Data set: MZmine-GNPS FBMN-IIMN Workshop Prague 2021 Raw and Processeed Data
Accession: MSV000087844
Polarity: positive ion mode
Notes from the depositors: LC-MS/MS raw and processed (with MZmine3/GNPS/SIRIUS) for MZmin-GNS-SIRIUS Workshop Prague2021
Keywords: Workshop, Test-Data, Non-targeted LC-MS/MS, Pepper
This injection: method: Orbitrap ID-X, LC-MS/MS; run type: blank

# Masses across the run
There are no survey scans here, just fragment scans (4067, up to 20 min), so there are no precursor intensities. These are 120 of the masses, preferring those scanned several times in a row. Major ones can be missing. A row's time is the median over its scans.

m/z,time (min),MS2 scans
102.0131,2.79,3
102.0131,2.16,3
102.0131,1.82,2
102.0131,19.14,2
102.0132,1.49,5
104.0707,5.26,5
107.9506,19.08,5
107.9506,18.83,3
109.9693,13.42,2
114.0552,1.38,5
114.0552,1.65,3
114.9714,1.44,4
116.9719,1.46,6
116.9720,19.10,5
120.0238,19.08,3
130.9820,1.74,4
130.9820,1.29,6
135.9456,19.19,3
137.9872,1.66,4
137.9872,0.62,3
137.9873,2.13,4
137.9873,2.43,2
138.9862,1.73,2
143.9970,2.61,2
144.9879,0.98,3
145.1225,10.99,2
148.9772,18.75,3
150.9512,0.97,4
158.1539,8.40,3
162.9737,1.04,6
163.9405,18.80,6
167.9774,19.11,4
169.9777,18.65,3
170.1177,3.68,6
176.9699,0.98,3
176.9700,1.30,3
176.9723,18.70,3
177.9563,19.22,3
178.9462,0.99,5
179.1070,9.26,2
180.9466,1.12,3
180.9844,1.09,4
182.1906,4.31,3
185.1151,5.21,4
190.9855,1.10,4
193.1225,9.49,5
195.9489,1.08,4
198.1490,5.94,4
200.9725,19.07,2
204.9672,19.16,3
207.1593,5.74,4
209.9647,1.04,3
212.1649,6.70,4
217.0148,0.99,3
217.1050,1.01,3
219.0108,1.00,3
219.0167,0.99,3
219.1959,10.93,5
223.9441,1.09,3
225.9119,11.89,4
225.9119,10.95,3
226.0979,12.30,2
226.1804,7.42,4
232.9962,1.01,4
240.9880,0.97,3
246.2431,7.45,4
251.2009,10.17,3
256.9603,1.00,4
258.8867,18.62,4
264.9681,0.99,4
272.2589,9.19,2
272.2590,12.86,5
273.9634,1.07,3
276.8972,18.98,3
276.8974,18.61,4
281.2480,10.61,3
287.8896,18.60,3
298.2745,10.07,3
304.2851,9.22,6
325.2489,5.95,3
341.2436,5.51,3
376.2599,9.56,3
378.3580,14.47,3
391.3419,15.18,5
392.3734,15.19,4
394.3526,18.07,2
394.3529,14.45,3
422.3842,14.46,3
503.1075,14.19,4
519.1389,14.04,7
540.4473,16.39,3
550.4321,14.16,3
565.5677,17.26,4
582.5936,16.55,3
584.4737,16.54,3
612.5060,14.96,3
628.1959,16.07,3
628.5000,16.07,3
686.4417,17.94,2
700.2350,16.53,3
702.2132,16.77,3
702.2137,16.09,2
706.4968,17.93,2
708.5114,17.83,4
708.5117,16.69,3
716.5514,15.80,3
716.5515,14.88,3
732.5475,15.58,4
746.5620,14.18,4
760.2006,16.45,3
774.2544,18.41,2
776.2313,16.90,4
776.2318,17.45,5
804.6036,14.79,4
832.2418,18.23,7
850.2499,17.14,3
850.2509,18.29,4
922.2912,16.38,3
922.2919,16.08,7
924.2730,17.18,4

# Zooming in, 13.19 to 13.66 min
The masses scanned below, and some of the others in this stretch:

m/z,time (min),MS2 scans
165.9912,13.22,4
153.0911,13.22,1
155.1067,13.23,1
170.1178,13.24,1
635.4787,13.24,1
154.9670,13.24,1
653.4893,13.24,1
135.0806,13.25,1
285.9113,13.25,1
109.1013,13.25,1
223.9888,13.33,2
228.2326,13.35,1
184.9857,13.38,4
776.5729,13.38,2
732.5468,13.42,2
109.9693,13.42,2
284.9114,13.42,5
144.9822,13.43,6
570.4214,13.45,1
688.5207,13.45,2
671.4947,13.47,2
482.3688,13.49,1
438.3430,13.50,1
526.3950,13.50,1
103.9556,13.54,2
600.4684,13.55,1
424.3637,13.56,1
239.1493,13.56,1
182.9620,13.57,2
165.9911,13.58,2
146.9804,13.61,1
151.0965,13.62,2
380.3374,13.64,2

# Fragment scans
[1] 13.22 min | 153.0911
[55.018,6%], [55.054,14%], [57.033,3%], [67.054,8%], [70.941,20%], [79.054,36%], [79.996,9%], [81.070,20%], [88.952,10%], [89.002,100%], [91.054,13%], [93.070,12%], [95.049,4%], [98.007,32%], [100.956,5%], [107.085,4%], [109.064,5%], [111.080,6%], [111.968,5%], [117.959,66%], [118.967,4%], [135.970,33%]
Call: Composition C9H13O2+; not identified further. This scan alone may not settle the call. Much of the strong signal is not assigned to this ion.

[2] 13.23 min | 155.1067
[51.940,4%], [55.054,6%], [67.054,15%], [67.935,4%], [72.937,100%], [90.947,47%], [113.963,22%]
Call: Ion C9H15O2+, likely [M+H]+ of C9H14O2; structure open. Much of the strong signal is not assigned to this ion.

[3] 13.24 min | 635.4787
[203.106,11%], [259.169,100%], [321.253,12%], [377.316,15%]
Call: Ion C40H63N2O4+, likely [M+H]+ of C40H62N2O4; structure open. Likely class: Benzene and substituted derivatives.
Peak assignments:
  203.106: C13H15O2+
  259.169: C17H23O2+
  321.253: C19H33N2O2+
  377.316: C23H41N2O2+
Candidates for C40H62N2O4 [M+H]+, with the chance of each:
  CC(C)(C)c1cc(C=CC(=O)NCCCCCCNC(=O)CCc2cc(C(C)(C)C)c(O)c(C(C)(C)C)c2)cc(C(C)(C)C)c1O 0.48
  CC(C(=O)NCCCCCCNC(=O)C=Cc1cc(C(C)(C)C)c(O)c(C(C)(C)C)c1)c1cc(C(C)(C)C)c(O)c(C(C)(C)C)c1 (in silico) 0.04
  none of these 0.48

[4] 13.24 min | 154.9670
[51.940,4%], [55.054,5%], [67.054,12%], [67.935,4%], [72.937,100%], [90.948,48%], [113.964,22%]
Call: Likely inorganic or metal-containing ion.

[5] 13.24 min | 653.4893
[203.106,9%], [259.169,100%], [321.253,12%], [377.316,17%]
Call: Tentative composition C40H65N2O5+. Another ion of the same compound would help confirm this.
Peak assignments:
  203.106: C13H15O2+
  259.169: C17H23O2+
  321.253: C19H33N2O2+
  377.316: C23H41N2O2+

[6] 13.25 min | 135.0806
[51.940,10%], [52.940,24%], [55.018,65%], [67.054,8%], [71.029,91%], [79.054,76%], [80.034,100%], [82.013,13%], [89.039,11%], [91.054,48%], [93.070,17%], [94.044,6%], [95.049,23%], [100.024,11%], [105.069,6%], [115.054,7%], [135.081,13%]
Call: Composition C9H11O+; not identified further.

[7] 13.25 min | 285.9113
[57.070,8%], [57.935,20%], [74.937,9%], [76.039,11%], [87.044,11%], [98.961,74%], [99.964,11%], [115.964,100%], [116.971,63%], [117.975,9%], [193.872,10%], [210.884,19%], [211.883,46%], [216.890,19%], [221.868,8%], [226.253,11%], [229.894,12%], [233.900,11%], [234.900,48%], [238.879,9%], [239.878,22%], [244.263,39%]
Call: Likely inorganic or metal-containing ion.

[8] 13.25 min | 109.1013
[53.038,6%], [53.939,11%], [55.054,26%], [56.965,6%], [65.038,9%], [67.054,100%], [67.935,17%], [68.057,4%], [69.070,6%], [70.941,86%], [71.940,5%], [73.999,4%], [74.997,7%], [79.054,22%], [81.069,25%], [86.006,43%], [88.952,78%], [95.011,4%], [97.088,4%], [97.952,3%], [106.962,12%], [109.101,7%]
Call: Composition C8H13+; not identified further. This scan alone may not settle the call. Much of the strong signal is not assigned to this ion.

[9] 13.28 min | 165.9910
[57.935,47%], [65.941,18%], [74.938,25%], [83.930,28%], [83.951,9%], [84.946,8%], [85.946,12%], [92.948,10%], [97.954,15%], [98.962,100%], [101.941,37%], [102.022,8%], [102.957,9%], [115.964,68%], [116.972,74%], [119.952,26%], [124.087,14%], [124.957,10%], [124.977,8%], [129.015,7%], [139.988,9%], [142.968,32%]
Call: Likely inorganic or metal-containing ion.

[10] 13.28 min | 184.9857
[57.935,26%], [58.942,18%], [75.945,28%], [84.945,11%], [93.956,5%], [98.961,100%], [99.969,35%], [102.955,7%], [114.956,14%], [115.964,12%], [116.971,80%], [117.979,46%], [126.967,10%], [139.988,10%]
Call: Likely inorganic or metal-containing ion.

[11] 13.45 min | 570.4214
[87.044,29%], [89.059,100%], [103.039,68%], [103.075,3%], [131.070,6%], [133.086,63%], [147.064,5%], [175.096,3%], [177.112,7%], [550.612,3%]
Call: Ion C28H60NO10+, likely [M+NH4]+ of C28H56O10; structure open. Likely class: Carboxylic acids and derivatives.
Peak assignments:
  87.044: C4H7O2+
  89.059: C4H9O2+
  103.039: C4H7O3+
  131.070: C6H11O3+
  133.086: C6H13O3+
  147.064: C6H11O4+
  177.112: C8H17O4+
Candidates for C28H56O10 [M+NH4]+, with the chance of each:
  CCCCCCCCCCCCOC(=O)COCCOCCOCCOCCOCCOCCOCCO (in silico) 0.12
  CCCCCCCCCCCCOCCOCCOCCOCCOCCOCCOCCOCC(=O)O 0.05
  none of these 0.83

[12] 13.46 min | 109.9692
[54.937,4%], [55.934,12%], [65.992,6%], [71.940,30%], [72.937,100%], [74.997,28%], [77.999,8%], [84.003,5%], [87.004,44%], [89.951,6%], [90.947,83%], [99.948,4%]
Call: Likely inorganic or metal-containing ion.

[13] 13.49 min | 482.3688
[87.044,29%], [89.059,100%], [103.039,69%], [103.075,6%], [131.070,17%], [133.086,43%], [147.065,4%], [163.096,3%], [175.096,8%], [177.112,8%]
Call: Ion C24H52NO8+, likely [M+NH4]+ of C24H48O8; structure open.
Peak assignments:
  87.044: C4H7O2+
  89.059: C4H9O2+
  103.039: C4H7O3+
  103.075: C5H11O2+
  131.070: C6H11O3+
  133.086: C6H13O3+
  147.065: C6H11O4+
  175.096: C8H15O4+
  177.112: C8H17O4+

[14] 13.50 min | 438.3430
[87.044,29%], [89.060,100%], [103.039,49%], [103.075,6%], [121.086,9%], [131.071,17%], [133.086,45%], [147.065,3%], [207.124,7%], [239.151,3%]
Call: Ion C22H48NO7+, likely [M+NH4]+ of C22H44O7; structure open. Likely class: Carboxylic acids and derivatives.
Peak assignments:
  87.044: C4H7O2+
  89.060: C4H9O2+
  103.039: C4H7O3+
  103.075: C5H11O2+
  121.086: C5H13O3+
  131.071: C6H11O3+
  133.086: C6H13O3+
Candidates for C22H44O7 [M+NH4]+, with the chance of each:
  CCCCCCCCCCCCOC(=O)COCCOCCOCCOCCO (in silico) 0.12
  3,6,9,12,15-Pentaoxaheptacosanoicacid, CCCCCCCCCCCCOCCOCCOCCOCCOCC(=O)O 0.05
  none of these 0.83

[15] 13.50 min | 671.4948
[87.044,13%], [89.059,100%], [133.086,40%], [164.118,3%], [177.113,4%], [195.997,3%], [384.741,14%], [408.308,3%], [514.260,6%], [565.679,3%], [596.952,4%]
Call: Ion C34H71O12+, likely [M+H]+ of C34H70O12; structure open. Likely class: Organooxygen compounds.
Peak assignments:
  87.044: C4H7O2+
  89.059: C4H9O2+
  133.086: C6H13O3+
Candidates for C34H70O12 [M+H]+, with the chance of each:
  CCCCCCCCCCCCOCCOCCOCCOCCOCCOCCOCCOCCOCCOCCOCCO 0.46
  none of these 0.54

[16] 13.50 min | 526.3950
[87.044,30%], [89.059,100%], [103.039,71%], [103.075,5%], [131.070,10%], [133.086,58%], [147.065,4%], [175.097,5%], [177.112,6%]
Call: Ion C26H56NO9+, likely [M+NH4]+ of C26H52O9; structure open. Likely class: Carboxylic acids and derivatives.
Peak assignments:
  87.044: C4H7O2+
  89.059: C4H9O2+
  103.039: C4H7O3+
  103.075: C5H11O2+
  131.070: C6H11O3+
  133.086: C6H13O3+
  147.065: C6H11O4+
  175.097: C8H15O4+
  177.112: C8H17O4+
Candidates for C26H52O9 [M+NH4]+, with the chance of each:
  CCCCCCCCCCCCOC(=O)COCCOCCOCCOCCOCCOCCO (in silico) 0.12
  none of these 0.88

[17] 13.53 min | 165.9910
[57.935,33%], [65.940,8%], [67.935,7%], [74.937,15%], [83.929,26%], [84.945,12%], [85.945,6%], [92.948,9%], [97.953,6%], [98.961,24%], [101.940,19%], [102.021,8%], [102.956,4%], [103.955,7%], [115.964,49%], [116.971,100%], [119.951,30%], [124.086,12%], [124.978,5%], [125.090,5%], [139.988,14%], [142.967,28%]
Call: Likely inorganic or metal-containing ion.

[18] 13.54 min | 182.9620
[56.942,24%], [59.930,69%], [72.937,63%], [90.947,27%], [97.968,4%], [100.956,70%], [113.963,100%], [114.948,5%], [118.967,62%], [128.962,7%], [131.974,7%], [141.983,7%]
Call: Likely inorganic or metal-containing ion.

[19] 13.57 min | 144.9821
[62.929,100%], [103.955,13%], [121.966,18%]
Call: Likely inorganic or metal-containing ion.

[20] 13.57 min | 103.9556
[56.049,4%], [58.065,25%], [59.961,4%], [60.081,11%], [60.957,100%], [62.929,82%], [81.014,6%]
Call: Likely inorganic or metal-containing ion.

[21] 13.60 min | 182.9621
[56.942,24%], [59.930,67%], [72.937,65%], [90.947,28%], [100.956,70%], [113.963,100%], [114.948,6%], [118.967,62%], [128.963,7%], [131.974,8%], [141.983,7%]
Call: Likely inorganic or metal-containing ion.

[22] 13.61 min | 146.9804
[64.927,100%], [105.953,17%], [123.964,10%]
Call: Likely inorganic or metal-containing ion.

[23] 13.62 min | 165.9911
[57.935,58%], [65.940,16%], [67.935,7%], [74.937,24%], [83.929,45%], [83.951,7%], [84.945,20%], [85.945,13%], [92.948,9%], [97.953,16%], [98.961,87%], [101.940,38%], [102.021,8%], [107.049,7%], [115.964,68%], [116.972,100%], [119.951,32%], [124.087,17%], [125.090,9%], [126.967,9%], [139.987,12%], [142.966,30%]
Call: Likely inorganic or metal-containing ion.

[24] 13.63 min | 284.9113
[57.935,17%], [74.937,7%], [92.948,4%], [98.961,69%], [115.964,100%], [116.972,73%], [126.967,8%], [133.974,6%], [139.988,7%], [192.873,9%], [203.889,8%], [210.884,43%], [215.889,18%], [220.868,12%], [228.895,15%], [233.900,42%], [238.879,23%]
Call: Likely inorganic or metal-containing ion.

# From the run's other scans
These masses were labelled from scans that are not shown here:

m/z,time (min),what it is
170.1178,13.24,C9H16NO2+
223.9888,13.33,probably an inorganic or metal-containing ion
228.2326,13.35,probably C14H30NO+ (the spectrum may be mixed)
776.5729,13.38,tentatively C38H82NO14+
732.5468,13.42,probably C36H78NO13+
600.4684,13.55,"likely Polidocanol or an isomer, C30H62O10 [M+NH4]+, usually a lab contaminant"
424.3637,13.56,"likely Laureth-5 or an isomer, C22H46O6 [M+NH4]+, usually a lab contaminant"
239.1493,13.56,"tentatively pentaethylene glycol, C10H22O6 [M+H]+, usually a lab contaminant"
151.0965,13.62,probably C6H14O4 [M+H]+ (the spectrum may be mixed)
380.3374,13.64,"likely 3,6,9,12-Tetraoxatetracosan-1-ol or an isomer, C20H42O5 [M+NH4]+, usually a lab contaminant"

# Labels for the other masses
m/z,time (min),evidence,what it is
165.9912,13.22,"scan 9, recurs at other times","probably an inorganic or metal-containing ion (perhaps background, or a peak's tail)"
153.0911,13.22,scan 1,probably C9H13O2+ (the spectrum may be mixed)
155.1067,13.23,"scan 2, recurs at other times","probably C9H14O2 [M+H]+ (the spectrum may be mixed) (perhaps background, or a peak's tail)"
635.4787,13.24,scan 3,probably C40H62N2O4 [M+H]+
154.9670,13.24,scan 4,probably an inorganic or metal-containing ion
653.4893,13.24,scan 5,tentatively C40H65N2O5+
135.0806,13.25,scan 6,probably C9H11O+
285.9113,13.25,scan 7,probably an inorganic or metal-containing ion
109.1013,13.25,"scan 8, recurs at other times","probably C8H13+ (the spectrum may be mixed) (perhaps background, or a peak's tail)"
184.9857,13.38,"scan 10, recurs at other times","probably an inorganic or metal-containing ion (perhaps background, or a peak's tail)"
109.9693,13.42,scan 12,probably an inorganic or metal-containing ion
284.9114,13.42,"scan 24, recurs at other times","probably an inorganic or metal-containing ion (perhaps background, or a peak's tail)"
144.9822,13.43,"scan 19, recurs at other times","probably an inorganic or metal-containing ion (perhaps background, or a peak's tail)"
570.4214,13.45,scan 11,probably C28H56O10 [M+NH4]+
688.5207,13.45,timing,probably [M+NH4]+ of the molecule that gives 671.4947 (C34H70O12)
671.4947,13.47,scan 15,probably C34H70O12 [M+H]+
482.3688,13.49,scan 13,probably C24H48O8 [M+NH4]+
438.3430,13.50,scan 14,probably C22H44O7 [M+NH4]+
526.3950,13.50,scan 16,probably C26H52O9 [M+NH4]+
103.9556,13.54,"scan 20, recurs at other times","probably an inorganic or metal-containing ion (perhaps background, or a peak's tail)"
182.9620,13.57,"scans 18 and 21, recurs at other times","probably an inorganic or metal-containing ion (perhaps background, or a peak's tail)"
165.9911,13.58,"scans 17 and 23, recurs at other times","probably an inorganic or metal-containing ion (perhaps background, or a peak's tail)"
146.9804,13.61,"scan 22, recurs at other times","probably an inorganic or metal-containing ion (perhaps background, or a peak's tail)"

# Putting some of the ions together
- At 13.47 min, 2 masses probably come from one molecule, C34H70O12: 671.4947 [M+H]+ and 688.5207 [M+NH4]+.